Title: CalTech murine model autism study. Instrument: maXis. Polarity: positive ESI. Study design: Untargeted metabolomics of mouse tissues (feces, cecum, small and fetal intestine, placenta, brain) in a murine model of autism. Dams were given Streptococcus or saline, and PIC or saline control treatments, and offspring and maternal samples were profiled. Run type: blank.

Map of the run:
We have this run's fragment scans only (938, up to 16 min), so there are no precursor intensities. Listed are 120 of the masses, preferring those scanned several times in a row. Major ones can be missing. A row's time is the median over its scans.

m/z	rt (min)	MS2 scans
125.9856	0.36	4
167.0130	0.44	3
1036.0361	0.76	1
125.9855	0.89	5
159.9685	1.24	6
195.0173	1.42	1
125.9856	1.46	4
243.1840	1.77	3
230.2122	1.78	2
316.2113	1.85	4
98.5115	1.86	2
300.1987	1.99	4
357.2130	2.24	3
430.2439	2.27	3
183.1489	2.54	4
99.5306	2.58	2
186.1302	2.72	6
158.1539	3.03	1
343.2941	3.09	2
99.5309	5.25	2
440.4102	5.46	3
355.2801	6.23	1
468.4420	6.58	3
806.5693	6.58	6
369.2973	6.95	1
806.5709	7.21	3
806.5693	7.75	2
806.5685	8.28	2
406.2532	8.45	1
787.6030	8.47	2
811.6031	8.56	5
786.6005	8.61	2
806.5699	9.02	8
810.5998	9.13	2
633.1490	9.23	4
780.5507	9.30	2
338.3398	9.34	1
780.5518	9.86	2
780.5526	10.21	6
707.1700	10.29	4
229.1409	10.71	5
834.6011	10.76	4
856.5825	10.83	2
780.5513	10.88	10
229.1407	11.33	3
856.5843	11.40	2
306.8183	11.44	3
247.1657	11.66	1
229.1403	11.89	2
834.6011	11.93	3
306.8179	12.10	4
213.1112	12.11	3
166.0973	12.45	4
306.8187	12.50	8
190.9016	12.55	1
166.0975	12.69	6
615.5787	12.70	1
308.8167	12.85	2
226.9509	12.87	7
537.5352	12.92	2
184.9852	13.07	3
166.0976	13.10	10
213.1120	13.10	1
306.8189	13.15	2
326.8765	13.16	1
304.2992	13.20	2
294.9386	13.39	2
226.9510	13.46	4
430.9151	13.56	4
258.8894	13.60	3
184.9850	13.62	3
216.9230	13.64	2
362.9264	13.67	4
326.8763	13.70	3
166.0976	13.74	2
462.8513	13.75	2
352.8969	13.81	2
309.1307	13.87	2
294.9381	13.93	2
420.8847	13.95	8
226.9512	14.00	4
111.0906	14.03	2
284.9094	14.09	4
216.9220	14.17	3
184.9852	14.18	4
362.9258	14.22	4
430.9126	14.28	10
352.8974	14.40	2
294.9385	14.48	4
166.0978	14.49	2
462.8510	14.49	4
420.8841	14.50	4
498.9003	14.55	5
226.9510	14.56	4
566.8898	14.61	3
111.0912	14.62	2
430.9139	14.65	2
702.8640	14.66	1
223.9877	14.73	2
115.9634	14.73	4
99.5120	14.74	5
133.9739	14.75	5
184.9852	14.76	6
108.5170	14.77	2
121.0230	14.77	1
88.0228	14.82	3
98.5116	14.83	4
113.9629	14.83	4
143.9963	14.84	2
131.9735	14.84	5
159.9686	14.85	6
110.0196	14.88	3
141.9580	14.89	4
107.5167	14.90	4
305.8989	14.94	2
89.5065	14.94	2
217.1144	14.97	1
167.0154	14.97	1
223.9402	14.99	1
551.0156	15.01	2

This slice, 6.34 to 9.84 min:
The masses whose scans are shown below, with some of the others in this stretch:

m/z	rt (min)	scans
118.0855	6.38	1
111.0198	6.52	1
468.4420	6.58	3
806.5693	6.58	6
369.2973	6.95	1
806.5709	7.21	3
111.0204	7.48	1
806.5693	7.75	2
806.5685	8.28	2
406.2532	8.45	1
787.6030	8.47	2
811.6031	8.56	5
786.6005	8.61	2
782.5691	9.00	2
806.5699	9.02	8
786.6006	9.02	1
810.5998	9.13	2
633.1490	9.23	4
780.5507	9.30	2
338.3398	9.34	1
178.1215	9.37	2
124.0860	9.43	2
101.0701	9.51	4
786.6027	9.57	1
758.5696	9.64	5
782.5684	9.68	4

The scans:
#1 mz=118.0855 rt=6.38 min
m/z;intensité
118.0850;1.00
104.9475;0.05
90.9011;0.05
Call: Tentative composition C5H12NO2+. This scan alone may not settle the call.

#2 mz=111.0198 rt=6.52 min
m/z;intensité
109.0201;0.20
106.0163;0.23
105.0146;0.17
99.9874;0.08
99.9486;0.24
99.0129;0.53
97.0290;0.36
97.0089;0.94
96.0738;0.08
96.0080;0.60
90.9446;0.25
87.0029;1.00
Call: Unassigned.

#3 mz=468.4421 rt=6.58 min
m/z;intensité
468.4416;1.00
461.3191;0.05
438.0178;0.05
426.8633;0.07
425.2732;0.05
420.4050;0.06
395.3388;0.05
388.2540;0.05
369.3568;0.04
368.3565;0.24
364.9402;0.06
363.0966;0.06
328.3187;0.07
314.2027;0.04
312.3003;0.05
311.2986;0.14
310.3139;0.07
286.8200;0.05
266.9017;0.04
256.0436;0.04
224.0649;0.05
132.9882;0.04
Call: Tentative composition C29H58NO3+.

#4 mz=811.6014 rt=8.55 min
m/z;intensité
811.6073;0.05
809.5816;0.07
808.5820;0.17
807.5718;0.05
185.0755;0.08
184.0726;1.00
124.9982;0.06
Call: Likely the lipid PC 38:4 (C46H84NO8P, [M+H]+). The selected precursor is its M+1 isotope peak.

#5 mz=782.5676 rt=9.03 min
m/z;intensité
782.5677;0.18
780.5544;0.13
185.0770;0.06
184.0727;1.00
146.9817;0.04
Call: Tentative composition C44H81NO8P+. Likely class: Glycerophospholipids.
Assigned peaks: 184.0727 = C5H15NO4P+; 782.5677 = precursor

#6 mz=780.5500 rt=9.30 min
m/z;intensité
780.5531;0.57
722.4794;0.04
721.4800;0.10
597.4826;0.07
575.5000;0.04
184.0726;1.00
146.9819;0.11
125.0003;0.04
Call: Tentative composition C42H80NNaO8P+. Likely class: Glycerophospholipids.
Assigned peaks: 146.9819 = C2H5NaO4P+; 721.4800 = C39H71NaO8P+ loss of C3H9N; 780.5531 = precursor

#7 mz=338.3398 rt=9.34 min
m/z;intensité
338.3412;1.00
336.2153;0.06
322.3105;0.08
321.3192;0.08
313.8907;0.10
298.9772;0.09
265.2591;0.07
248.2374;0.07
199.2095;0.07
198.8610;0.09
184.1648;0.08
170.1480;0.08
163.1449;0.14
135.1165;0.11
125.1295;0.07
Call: The ion is C22H44NO+. This scan alone may not settle the call.

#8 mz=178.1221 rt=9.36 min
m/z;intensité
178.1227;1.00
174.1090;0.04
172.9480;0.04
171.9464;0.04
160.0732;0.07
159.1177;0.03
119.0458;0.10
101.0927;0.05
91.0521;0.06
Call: Tentative composition C11H16NO+.

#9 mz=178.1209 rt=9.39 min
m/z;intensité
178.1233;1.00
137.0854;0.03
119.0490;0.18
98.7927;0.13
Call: Tentative composition C11H16NO+. This scan alone may not settle the call.
Assigned peaks: 119.0490 = C8H7O+ loss of C3H9N; 178.1233 = precursor

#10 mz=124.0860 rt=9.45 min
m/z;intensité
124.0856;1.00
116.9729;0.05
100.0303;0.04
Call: Tentative composition C6H10N3+. This scan alone may not settle the call.

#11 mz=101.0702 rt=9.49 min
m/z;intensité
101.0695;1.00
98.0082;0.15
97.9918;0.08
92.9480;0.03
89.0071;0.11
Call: Tentative composition C4H9N2O+. This scan alone may not settle the call.

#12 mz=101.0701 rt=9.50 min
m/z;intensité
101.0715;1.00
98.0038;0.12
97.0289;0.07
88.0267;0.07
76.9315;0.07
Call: Tentative composition C4H9N2O+. This scan alone may not settle the call.

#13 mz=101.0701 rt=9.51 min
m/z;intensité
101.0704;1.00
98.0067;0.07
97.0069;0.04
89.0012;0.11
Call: Tentative composition C4H9N2O+. This scan alone may not settle the call.

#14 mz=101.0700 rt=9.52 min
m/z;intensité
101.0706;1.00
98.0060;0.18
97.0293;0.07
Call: Tentative composition C4H9N2O+. This scan alone may not settle the call.

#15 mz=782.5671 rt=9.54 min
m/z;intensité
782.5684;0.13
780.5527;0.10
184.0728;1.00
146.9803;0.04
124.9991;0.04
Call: Tentative composition C44H81NO8P+. Likely class: Glycerophospholipids.
Assigned peaks: 124.9991 = C2H6O4P+; 184.0728 = C5H15NO4P+; 782.5684 = precursor

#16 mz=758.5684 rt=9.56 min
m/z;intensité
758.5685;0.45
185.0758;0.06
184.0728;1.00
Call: A weak lead: PC 34:2, C42H80NO8P, [M+H]+.
Assigned peaks: 184.0728 = C5H15NO4P+; 758.5685 = precursor

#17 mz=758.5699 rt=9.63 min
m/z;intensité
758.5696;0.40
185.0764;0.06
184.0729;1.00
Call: A weak lead: PC 34:2, C42H80NO8P, [M+H]+.
Assigned peaks: 184.0729 = C5H15NO4P+; 758.5696 = precursor

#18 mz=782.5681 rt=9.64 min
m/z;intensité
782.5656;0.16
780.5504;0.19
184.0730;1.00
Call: Tentative composition C44H81NO8P+. Likely class: Glycerophospholipids.
Assigned peaks: 184.0730 = C5H15NO4P+; 782.5656 = precursor

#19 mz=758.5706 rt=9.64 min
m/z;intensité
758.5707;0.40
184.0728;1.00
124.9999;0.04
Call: A weak lead: PC 34:2, C42H80NO8P, [M+H]+.
Assigned peaks: 124.9999 = C2H6O4P+; 184.0728 = C5H15NO4P+; 758.5707 = precursor

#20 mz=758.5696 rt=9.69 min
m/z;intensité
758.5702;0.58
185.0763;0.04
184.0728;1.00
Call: A weak lead: PC 34:2, C42H80NO8P, [M+H]+.
Assigned peaks: 184.0728 = C5H15NO4P+; 758.5702 = precursor

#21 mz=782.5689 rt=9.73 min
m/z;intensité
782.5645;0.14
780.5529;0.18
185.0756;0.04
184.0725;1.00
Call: Tentative composition C44H81NO8P+. Likely class: Glycerophospholipids.
Assigned peaks: 184.0725 = C5H15NO4P+; 782.5645 = precursor

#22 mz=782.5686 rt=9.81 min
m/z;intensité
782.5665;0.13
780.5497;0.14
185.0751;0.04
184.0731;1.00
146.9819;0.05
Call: Tentative composition C44H81NO8P+. Likely class: Glycerophospholipids.
Assigned peaks: 184.0731 = C5H15NO4P+; 782.5665 = precursor

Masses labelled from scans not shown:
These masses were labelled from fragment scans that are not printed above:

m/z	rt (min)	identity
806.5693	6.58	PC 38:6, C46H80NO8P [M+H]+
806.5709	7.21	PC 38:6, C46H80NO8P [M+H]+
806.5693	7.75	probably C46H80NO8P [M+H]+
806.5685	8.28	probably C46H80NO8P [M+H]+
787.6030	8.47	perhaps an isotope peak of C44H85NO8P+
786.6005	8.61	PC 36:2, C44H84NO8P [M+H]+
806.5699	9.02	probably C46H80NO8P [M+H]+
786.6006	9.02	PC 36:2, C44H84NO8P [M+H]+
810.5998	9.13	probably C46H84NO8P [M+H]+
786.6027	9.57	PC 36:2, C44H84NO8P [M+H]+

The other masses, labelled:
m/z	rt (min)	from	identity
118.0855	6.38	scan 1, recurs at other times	tentatively C5H12NO2+ (perhaps background, or a peak's tail)
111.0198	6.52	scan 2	unassigned
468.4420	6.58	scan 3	tentatively C29H58NO3+
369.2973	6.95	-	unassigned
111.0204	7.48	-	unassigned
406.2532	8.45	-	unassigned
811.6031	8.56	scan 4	perhaps an isotope peak of C46H85NO8P+
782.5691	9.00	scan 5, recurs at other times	tentatively C44H81NO8P+ (perhaps background, or a peak's tail)
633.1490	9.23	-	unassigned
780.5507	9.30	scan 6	tentatively C42H80NNaO8P+
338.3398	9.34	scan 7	probably C22H44NO+
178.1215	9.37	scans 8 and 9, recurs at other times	tentatively C11H16NO+ (perhaps background, or a peak's tail)
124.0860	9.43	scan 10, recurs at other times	tentatively C6H10N3+ (perhaps background, or a peak's tail)
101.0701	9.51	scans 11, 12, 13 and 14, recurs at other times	tentatively C4H9N2O+ (perhaps background, or a peak's tail)
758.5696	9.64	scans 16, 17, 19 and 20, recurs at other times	tentatively PC 34:2, C42H80NO8P [M+H]+ (perhaps background, or a peak's tail)
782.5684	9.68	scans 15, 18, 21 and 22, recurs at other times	tentatively C44H81NO8P+ (perhaps background, or a peak's tail)